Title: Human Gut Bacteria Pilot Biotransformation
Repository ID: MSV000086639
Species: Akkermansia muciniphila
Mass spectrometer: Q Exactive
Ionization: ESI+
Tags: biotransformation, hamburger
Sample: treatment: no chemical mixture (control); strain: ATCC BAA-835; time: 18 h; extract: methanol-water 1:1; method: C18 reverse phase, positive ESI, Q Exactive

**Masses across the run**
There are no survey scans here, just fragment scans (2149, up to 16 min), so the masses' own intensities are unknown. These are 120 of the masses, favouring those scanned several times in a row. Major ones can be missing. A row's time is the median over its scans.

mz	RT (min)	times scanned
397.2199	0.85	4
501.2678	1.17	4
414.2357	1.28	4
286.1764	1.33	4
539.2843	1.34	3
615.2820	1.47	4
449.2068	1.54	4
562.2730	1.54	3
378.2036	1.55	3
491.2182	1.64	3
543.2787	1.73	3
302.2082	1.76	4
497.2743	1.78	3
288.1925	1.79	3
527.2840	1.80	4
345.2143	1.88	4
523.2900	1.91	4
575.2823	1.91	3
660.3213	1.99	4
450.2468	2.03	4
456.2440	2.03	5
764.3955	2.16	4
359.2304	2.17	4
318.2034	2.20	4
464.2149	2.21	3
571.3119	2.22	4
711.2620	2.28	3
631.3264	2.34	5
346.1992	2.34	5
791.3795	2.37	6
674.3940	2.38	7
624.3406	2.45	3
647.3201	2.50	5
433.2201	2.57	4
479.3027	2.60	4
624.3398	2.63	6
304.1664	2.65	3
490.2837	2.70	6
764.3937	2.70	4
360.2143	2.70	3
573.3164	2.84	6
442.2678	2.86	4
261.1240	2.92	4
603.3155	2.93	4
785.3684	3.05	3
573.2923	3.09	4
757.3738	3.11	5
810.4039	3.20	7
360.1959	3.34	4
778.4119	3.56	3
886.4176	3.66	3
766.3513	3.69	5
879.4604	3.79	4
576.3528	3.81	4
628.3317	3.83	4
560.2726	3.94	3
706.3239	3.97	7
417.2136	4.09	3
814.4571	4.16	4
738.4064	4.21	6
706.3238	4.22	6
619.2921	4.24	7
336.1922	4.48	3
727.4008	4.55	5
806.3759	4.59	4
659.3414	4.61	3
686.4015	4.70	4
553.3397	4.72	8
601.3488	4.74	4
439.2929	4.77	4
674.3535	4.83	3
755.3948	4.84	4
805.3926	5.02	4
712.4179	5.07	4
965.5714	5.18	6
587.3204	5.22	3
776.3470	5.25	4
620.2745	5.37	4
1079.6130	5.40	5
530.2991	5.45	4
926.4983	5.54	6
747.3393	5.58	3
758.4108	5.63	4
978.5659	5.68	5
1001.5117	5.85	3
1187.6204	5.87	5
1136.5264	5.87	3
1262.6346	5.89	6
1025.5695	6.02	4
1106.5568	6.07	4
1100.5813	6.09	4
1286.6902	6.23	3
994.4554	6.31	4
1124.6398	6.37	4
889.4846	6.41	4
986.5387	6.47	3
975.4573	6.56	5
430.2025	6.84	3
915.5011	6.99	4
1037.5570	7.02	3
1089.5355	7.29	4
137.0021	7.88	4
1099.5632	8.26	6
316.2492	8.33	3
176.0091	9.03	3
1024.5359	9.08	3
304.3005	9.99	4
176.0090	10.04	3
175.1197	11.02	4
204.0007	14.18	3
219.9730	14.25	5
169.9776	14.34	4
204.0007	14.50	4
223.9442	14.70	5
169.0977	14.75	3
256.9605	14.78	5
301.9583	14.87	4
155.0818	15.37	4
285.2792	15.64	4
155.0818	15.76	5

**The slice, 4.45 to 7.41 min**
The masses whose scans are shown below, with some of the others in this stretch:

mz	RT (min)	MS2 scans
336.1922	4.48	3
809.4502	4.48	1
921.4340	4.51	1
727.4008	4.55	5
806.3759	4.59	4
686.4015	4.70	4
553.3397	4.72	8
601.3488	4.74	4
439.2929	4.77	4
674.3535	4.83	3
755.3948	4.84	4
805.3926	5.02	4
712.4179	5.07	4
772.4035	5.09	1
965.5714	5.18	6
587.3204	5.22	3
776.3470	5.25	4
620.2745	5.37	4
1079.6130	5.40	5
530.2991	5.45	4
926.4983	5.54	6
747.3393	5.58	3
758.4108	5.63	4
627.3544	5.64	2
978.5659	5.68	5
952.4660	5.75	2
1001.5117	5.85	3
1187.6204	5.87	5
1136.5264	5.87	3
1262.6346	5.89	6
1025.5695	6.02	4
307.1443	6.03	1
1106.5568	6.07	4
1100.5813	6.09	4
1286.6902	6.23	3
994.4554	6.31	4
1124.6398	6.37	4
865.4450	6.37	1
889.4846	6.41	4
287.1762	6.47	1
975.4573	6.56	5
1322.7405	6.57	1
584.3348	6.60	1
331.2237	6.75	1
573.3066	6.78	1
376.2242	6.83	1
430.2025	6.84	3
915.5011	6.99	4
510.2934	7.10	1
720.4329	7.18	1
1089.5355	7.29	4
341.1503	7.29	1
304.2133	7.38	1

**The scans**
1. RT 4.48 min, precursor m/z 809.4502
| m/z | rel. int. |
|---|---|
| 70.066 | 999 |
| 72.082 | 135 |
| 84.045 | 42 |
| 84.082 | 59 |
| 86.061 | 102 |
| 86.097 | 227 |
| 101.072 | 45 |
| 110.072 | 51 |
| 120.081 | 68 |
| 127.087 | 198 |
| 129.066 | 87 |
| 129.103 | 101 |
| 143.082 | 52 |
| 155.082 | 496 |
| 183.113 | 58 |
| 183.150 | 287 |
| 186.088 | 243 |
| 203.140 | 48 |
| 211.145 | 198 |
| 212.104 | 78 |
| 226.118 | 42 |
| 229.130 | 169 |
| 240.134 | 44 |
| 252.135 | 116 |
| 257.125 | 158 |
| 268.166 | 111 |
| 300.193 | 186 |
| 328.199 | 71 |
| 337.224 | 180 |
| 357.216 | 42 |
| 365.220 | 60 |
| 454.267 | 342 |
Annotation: Low-mass fragments fit 155.082 C7H11N2O2+, 143.082 C6H11N2O2+, 129.103 C6H13N2O+, 129.066 C5H9N2O2+, 127.087 C6H11N2O+, 120.081 C8H10N+, 110.072 C5H8N3+, 86.097 C5H12N+, 86.061 C4H8NO+, 84.082 C5H10N+. Possible markers: 86.097 (leucine or isoleucine immonium). Formula: undetermined. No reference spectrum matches.

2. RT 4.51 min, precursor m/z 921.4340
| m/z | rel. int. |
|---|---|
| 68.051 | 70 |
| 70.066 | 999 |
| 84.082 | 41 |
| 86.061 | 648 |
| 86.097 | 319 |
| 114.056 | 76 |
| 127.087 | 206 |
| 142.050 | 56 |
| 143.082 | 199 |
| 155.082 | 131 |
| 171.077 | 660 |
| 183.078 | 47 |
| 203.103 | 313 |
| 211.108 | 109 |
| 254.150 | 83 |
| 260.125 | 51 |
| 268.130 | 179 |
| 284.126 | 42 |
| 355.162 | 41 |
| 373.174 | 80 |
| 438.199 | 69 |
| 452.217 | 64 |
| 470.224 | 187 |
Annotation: Low-mass fragments fit 171.077 C7H11N2O3+, 155.082 C7H11N2O2+, 143.082 C6H11N2O2+, 142.050 C6H8NO3+, 127.087 C6H11N2O+, 114.056 C5H8NO2+, 86.097 C5H12N+, 86.061 C4H8NO+. Possible markers: 86.097 (leucine or isoleucine immonium). Formula: undetermined. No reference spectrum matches.

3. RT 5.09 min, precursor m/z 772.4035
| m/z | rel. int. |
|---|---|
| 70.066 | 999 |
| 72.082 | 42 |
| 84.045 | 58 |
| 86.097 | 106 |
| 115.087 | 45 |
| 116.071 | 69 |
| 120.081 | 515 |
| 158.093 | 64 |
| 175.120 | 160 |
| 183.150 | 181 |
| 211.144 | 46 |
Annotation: Low-mass fragments fit 158.093 C6H12N3O2+, 120.081 C8H10N+, 116.071 C5H10NO2+, 86.097 C5H12N+. Possible markers: 120.081 (phenylalanine immonium). Formula: undetermined. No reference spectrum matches.

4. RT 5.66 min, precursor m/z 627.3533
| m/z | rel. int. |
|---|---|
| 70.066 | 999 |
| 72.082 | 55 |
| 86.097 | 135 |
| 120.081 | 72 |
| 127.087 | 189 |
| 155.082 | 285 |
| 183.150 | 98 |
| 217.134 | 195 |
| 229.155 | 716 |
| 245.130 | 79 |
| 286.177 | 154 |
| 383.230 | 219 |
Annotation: Likely Isoleucine, L-prolyl-phenylalanyl-prolylglycyl-prolyl-, CCC(C)C(NC(=O)C1CCCN1C(=O)CNC(=O)C1CCCN1C(=O)C(Cc1ccccc1)NC(=O)C1CCCN1)C(=O)O or a close isomer (C32H46N6O7, [M+H]+).
Peaks: 70.066: C4H8N+ | 72.082: C4H10N+ | 86.097: C5H12N+ | 120.081: C8H10N+ | 127.087: C6H11N2O+ | 155.082: C7H11N2O2+ | 183.150: C10H19N2O+ | 217.134: C13H17N2O+ | 229.155: C11H21N2O3+ | 245.130: C14H17N2O2+ | 286.177: C13H24N3O4+ | 383.230: C18H31N4O5+

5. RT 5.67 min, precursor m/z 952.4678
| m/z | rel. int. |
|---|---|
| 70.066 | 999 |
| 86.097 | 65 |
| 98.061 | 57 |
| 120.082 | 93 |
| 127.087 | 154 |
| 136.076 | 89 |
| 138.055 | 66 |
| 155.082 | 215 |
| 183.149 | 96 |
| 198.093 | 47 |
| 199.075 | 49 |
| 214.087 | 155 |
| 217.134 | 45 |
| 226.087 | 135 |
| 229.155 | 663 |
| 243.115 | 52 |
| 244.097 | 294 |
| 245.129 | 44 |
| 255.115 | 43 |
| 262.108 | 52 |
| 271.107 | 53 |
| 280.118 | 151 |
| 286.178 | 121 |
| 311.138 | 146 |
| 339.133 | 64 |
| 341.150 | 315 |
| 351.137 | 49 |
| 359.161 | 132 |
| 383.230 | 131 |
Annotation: Ion C47H66N7O14+, likely [M+H]+ of C47H65N7O14; structure open.
Peaks: 70.066: C4H8N+ | 86.097: C5H12N+ | 98.061: C5H8NO+ | 120.082: C8H10N+ | 127.087: C6H11N2O+ | 136.076: C8H10NO+ | 138.055: C7H8NO2+ | 155.082: C7H11N2O2+ | 183.149: C10H19N2O+ | 198.093: C13H12NO+ | 199.075: C13H11O2+ | 214.087: C13H12NO2+ | 217.134: C13H17N2O+ | 226.087: C14H12NO2+ | 229.155: C11H21N2O3+ | 243.115: C14H15N2O2+ | 244.097: C14H14NO3+ | 245.129: C14H17N2O2+ | 262.108: C14H16NO4+ | 280.118: C14H18NO5+ | 359.161: C19H23N2O5+

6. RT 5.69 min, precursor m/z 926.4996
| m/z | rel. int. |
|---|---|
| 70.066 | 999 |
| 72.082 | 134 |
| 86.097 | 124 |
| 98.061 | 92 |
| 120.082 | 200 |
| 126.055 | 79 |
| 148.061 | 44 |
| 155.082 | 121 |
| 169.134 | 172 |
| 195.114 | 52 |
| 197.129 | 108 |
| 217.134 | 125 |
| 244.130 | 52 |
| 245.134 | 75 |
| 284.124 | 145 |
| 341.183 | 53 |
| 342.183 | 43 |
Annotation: Best ion formula, uncertain: C45H68N9O12+.
Peaks: 70.066: C4H8N+ | 72.082: C4H10N+ | 86.097: C5H12N+ | 98.061: C5H8NO+ | 120.082: C8H10N+ | 126.055: C6H8NO2+ | 148.061: C5H10NO4+ | 155.082: C7H11N2O2+ | 169.134: C9H17N2O+ | 195.114: C10H15N2O2+ | 197.129: C10H17N2O2+ | 217.134: C13H17N2O+ | 244.130: C10H18N3O4+ | 245.134: C19H17+ | 284.124: C10H16N6O4+•

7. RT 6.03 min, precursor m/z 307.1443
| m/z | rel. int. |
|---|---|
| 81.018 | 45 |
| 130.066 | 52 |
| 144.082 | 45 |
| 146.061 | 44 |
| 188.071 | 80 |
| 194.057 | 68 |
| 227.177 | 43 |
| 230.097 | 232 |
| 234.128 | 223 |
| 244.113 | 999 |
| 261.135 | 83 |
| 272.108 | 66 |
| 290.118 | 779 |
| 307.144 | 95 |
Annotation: Tentatively O=C(O)C1Cc2c([nH]c3ccccc23)C(Cc2ccccc2)N1 (C19H18N2O2, [M+H]+).
Peaks: 130.066: C9H8N+ | 144.082: C10H10N+ | 146.061: C9H8NO+ | 188.071: C11H10NO2+ | 230.097: C17H12N+ | 234.128: C17H16N+ | 244.113: C18H14N+ | 272.108: C19H14NO+ | 290.118: C19H16NO2+ | 307.144: C19H19N2O2+ (precursor)
Ranked candidates for C19H18N2O2 [M+H]+: O=C(O)C1Cc2c([nH]c3ccccc23)C(Cc2ccccc2)N1: 0.70 | not listed: 0.30

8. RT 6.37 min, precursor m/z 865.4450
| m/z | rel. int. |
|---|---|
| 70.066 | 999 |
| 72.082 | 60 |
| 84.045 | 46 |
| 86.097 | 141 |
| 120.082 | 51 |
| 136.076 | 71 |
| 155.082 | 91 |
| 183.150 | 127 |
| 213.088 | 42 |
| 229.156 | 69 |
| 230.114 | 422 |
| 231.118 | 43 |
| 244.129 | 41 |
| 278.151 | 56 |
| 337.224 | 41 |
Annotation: Low-mass fragments fit 155.082 C7H11N2O2+, 136.076 C8H10NO+, 120.082 C8H10N+. Formula: undetermined. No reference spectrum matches.

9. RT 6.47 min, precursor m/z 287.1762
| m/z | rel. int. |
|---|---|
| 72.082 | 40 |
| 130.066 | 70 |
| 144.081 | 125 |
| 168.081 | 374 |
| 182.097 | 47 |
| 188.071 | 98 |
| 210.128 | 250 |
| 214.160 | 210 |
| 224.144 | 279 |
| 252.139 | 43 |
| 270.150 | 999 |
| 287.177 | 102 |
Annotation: Likely CCCCCC1NC(C(=O)O)Cc2c1[nH]c1ccccc21 (C17H22N2O2, [M+H]+). Class: Harmala alkaloids.
Peaks: 72.082: C4H10N+ | 130.066: C9H8N+ indolylmethyl (quinolinium) | 144.081: C10H10N+ | 168.081: C12H10N+ | 182.097: C13H12N+ | 188.071: C11H10NO2+ | 210.128: C15H16N+ | 214.160: C15H20N+ | 224.144: C16H18N+ | 252.139: C17H18NO+ | 270.150: C17H20NO2+ | 287.177: C17H23N2O2+ (precursor)
Ranked candidates for C17H22N2O2 [M+H]+: CCCCCC1NC(C(=O)O)Cc2c1[nH]c1ccccc21: 0.71 | not listed: 0.29

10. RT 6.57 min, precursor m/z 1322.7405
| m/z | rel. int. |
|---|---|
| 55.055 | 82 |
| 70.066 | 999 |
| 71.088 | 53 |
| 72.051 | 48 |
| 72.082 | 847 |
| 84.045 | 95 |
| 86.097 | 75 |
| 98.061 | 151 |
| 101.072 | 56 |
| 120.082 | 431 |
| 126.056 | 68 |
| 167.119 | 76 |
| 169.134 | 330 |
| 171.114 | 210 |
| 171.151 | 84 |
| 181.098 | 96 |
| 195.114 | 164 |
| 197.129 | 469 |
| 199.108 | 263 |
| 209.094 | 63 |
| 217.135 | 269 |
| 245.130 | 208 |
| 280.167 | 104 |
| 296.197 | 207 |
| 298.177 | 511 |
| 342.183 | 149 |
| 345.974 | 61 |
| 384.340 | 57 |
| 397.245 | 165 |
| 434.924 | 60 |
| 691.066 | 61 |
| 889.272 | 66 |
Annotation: Low-mass fragments fit 171.114 C8H15N2O2+, 167.119 C9H15N2O+, 126.056 C6H8NO2+, 120.082 C8H10N+, 101.072 C4H9N2O+, 98.061 C5H8NO+, 86.097 C5H12N+, 84.045 C4H6NO+. Possible markers: 120.082 (phenylalanine immonium). Formula: undetermined. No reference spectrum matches.

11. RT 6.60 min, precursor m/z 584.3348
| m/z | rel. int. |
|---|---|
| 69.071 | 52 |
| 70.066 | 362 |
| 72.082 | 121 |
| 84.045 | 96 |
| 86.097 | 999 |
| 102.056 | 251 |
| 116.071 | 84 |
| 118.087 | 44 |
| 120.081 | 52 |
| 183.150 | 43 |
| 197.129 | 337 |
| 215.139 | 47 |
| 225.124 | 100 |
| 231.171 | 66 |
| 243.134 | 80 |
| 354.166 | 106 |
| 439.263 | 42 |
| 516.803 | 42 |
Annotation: Low-mass fragments fit 120.081 C8H10N+, 116.071 C5H10NO2+, 102.056 C4H8NO2+, 86.097 C5H12N+. Possible markers: 86.097 (leucine or isoleucine immonium). Formula: undetermined. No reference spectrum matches.

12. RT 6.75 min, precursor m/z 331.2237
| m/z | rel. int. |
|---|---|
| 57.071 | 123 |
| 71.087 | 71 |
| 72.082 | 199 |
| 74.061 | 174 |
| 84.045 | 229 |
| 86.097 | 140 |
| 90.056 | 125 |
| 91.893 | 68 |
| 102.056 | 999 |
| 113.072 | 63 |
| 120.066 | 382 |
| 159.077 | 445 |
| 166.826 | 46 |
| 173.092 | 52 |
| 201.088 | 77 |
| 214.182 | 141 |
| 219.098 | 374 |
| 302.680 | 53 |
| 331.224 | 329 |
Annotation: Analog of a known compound (CCCCCC(CC)NC(CCOC(=O)CCC(=O)O)C(=O)O); mass difference -0.9840, +HN -O. Likely C16H30N2O5, observed as [M+H]+. The link is tentative.
Peaks: 57.071: C4H9+ | 71.087: C5H11+ | 74.061: C3H8NO+ | 84.045: C4H6NO+ | 102.056: C4H8NO2+ | 120.066: C4H10NO3+ | 173.092: C7H13N2O3+ | 201.088: C8H13N2O4+ | 214.182: C12H24NO2+ | 219.098: C8H15N2O5+ | 331.224: C16H31N2O5+ (precursor)

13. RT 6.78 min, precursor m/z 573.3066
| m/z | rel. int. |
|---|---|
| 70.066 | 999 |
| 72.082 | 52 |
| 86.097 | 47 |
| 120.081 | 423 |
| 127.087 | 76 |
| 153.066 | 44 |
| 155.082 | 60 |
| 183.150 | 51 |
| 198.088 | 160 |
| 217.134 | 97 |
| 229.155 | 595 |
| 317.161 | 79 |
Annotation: Ion C28H41N6O7+, likely [M+H]+ of C28H40N6O7; structure open.
Peaks: 70.066: C4H8N+ | 72.082: C4H10N+ | 86.097: C5H12N+ | 120.081: C8H10N+ | 127.087: C6H11N2O+ | 153.066: C7H9N2O2+ | 155.082: C7H11N2O2+ | 183.150: C10H19N2O+ | 198.088: C8H12N3O3+ | 217.134: C13H17N2O+ | 229.155: C11H21N2O3+

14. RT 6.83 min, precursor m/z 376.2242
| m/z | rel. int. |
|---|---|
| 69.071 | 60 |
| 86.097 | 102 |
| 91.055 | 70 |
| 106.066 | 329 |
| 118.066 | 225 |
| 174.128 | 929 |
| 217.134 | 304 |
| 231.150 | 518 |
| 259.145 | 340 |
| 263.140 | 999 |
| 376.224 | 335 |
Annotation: Best ion formula, uncertain: C20H30N3O4+.
Peaks: 69.071: C5H9+ | 86.097: C5H12N+ | 91.055: C7H7+ | 106.066: C7H8N+ | 118.066: C8H8N+ | 174.128: C12H16N+ | 217.134: C13H17N2O+ | 231.150: C14H19N2O+ | 259.145: C15H19N2O2+ | 263.140: C14H19N2O3+ | 376.224: C20H30N3O4+ (precursor)

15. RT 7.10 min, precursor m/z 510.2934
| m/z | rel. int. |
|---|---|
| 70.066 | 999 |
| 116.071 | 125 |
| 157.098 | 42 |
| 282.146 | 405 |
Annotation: Ion C24H40N5O7+, likely [M+H]+ of C24H39N5O7; structure open.
Peaks: 70.066: C4H8N+ | 116.071: C5H10NO2+ | 157.098: C7H13N2O2+ | 282.146: C13H20N3O4+
Ranked candidates for C24H39N5O7 [M+H]+: CCC(C)C(NC(=O)C1CCCN1C(=O)C(CO)NC(=O)C1CCCN1)C(=O)N1CCCC1C(=O)O (in silico): 0.16 | CCC(C)C(NC(=O)C1CCCN1C(=O)C1CCCN1C(=O)C(N)CO)C(=O)N1CCCC1C(=O)O (in silico): 0.05 | not listed: 0.79

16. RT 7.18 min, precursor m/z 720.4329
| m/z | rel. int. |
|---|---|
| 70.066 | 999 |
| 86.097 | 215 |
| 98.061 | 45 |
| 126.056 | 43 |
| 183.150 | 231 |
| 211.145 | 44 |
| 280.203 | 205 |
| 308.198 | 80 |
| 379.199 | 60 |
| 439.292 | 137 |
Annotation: Ion C35H58N7O9+, likely [M+H]+ of C35H57N7O9; structure open. A better scan would help confirm this.
Peaks: 70.066: C4H8N+ | 86.097: C5H12N+ | 98.061: C5H8NO+ | 126.056: C6H8NO2+ | 183.150: C10H19N2O+ | 211.145: C11H19N2O2+ | 280.203: C15H26N3O2+ | 308.198: C16H26N3O3+ | 379.199: C18H27N4O5+

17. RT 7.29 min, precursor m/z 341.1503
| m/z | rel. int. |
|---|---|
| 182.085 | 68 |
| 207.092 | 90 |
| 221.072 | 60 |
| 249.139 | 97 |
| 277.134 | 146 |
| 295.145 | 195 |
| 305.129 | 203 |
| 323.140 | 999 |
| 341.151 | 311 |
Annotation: Ion C19H21N2O4+, likely [M+H]+ of C19H20N2O4; structure open.
Peaks: 207.092: C14H11N2+ | 221.072: C14H9N2O+ | 249.139: C17H17N2+ | 277.134: C18H17N2O+ | 295.145: C18H19N2O2+ | 305.129: C19H17N2O2+ | 323.140: C19H19N2O3+ | 341.151: C19H21N2O4+ (precursor)
Ranked candidates for C19H20N2O4 [M+H]+: Nonocarboline C, CC(C)(O)CCCC(=O)c1nc(C(=O)O)cc2c1[nH]c1ccccc12: 0.07 | Nonocarboline D, CC(O)CCCCC(=O)c1nc(C(=O)O)cc2c1[nH]c1ccccc12: 0.07 | not listed: 0.86

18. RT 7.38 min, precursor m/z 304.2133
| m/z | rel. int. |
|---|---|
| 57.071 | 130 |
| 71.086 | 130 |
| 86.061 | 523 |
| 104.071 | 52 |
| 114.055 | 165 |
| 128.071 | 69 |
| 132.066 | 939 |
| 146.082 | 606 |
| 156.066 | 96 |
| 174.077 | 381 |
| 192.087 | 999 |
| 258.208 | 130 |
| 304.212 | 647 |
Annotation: Ion C15H30NO5+, likely [M+H]+ of C15H29NO5; structure open. Class: Carboxylic acids and derivatives.
Peaks: 57.071: C4H9+ | 71.086: C5H11+ | 86.061: C4H8NO+ | 104.071: C4H10NO2+ | 114.055: C5H8NO2+ | 128.071: C6H10NO2+ | 132.066: C5H10NO3+ | 146.082: C6H12NO3+ | 156.066: C7H10NO3+ | 174.077: C7H12NO4+ | 192.087: C7H14NO5+ | 258.208: C14H28NO3+ | 304.212: C15H30NO5+ (precursor)

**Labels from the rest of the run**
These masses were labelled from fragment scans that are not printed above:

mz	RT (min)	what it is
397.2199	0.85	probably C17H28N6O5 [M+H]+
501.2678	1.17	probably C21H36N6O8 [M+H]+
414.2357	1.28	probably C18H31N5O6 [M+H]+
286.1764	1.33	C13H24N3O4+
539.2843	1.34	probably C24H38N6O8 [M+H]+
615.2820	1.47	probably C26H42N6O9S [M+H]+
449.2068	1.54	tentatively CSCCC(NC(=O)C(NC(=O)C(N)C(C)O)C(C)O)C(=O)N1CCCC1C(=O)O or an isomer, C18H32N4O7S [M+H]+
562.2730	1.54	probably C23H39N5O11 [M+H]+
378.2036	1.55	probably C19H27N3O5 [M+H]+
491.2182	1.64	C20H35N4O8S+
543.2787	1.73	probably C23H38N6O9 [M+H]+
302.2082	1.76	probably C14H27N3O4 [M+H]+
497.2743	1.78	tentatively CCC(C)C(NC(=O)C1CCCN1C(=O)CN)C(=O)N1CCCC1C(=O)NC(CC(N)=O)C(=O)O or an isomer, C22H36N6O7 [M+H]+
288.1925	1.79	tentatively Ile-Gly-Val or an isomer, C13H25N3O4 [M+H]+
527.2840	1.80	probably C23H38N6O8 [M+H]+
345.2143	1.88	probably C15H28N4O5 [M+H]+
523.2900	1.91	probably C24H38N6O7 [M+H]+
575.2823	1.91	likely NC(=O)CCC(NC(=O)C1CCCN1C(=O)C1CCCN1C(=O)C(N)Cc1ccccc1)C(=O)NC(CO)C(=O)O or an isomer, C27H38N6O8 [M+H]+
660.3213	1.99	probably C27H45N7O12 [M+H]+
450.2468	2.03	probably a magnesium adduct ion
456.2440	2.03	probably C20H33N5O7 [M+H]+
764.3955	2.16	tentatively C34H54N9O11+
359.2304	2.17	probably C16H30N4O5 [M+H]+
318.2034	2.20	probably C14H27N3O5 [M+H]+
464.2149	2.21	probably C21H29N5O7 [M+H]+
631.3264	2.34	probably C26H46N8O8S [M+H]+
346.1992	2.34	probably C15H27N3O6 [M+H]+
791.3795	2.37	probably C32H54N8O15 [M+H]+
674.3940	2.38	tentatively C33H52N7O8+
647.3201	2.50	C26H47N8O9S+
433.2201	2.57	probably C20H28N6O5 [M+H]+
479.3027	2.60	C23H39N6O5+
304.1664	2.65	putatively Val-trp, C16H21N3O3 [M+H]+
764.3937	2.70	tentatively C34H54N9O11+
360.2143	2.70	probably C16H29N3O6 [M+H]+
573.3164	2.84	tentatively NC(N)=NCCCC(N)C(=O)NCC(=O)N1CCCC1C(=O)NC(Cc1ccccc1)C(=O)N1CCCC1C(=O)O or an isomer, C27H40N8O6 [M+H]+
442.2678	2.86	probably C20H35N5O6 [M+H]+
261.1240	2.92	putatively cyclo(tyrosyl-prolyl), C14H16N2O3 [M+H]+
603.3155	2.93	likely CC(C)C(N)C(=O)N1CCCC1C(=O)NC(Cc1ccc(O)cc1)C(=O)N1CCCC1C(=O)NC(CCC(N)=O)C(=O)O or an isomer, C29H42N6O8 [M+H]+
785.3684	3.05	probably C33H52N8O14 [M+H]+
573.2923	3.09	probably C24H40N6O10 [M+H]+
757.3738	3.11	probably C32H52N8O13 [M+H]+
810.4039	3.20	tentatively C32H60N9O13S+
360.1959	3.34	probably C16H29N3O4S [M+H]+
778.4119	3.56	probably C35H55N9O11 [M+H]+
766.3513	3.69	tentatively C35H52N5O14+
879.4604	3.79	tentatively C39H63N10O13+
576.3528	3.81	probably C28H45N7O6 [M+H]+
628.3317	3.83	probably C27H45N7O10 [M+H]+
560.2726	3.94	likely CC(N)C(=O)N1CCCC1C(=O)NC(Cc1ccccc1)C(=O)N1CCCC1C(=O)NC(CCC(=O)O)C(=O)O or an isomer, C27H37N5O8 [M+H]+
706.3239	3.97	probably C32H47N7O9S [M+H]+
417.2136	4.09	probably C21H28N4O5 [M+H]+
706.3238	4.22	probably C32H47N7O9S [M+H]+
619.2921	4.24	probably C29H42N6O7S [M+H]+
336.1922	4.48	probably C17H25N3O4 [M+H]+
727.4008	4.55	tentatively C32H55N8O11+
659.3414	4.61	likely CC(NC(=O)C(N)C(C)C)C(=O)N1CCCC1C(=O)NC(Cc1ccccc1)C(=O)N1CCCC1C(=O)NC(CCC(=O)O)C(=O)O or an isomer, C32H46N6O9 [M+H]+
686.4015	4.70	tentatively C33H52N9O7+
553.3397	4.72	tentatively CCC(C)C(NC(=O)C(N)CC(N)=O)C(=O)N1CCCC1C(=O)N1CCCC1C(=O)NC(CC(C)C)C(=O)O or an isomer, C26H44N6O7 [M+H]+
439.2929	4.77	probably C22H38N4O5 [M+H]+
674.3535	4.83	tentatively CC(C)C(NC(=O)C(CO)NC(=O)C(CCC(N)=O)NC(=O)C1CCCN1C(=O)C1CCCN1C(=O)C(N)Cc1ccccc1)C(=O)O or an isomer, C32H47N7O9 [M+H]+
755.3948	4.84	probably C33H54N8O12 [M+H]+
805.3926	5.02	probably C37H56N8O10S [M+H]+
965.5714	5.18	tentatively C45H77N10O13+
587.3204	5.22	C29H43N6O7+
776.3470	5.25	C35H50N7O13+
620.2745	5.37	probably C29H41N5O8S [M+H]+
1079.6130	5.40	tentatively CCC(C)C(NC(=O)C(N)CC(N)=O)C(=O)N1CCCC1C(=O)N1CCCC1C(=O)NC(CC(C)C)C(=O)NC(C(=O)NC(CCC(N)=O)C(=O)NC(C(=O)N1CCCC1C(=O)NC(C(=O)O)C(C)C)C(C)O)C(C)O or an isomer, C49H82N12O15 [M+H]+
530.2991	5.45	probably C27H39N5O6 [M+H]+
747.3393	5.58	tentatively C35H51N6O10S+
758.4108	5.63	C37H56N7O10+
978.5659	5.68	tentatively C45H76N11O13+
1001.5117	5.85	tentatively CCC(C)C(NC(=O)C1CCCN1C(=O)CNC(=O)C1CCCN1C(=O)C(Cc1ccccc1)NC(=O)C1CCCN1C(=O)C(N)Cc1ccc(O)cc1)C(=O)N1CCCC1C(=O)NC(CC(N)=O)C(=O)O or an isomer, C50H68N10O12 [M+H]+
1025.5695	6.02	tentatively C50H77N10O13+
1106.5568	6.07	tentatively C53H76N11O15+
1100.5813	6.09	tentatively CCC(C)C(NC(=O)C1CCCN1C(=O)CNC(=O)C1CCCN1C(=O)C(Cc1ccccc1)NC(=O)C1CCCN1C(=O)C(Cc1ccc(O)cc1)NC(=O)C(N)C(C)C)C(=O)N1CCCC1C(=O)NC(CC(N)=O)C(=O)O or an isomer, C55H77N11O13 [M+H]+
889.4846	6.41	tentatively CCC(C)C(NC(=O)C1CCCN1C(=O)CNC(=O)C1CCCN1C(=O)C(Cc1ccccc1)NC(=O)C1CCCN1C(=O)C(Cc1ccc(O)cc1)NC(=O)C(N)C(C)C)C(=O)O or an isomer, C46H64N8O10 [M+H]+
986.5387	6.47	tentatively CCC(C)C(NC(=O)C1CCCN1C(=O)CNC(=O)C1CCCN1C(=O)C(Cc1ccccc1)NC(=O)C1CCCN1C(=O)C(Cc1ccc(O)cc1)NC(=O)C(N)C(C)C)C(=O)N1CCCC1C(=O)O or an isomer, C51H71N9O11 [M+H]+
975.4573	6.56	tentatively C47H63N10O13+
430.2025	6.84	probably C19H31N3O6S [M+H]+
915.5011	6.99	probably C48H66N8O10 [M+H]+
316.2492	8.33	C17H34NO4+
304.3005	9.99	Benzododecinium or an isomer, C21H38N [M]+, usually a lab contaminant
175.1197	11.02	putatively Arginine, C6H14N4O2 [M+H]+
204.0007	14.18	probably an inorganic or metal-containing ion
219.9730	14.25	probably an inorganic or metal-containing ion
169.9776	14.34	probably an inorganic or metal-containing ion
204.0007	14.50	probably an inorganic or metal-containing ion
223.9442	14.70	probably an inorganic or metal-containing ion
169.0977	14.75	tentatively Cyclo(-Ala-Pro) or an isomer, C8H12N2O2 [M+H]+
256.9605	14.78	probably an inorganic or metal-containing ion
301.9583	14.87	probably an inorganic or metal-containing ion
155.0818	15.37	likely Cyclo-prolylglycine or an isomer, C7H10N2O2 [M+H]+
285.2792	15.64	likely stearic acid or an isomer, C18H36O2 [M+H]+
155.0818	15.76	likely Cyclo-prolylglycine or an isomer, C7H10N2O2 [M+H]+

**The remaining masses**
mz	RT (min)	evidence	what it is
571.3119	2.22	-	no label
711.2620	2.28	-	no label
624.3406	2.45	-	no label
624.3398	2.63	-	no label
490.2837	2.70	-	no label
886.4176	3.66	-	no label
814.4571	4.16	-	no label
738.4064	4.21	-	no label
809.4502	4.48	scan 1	no label
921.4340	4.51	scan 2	no label
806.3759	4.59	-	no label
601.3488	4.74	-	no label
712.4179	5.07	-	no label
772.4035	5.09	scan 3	no label
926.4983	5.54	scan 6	tentatively C45H68N9O12+
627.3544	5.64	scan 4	likely Isoleucine, L-prolyl-phenylalanyl-prolylglycyl-prolyl- or an isomer, C32H46N6O7 [M+H]+
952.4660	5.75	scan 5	probably C47H65N7O14 [M+H]+
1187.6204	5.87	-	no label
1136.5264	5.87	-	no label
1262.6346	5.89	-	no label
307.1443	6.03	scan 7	tentatively O=C(O)C1Cc2c([nH]c3ccccc23)C(Cc2ccccc2)N1, C19H18N2O2 [M+H]+
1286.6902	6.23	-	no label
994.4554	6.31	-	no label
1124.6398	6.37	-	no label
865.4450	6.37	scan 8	no label
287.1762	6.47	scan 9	likely CCCCCC1NC(C(=O)O)Cc2c1[nH]c1ccccc21, C17H22N2O2 [M+H]+
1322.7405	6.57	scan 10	no label
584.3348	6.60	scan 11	no label
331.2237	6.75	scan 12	probably C16H30N2O5 [M+H]+
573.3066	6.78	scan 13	probably C28H40N6O7 [M+H]+
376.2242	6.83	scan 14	tentatively C20H30N3O4+
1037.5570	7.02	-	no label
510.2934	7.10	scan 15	probably C24H39N5O7 [M+H]+
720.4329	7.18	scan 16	probably C35H57N7O9 [M+H]+
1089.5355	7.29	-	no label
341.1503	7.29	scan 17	probably C19H20N2O4 [M+H]+
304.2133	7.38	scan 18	probably C15H29NO5 [M+H]+
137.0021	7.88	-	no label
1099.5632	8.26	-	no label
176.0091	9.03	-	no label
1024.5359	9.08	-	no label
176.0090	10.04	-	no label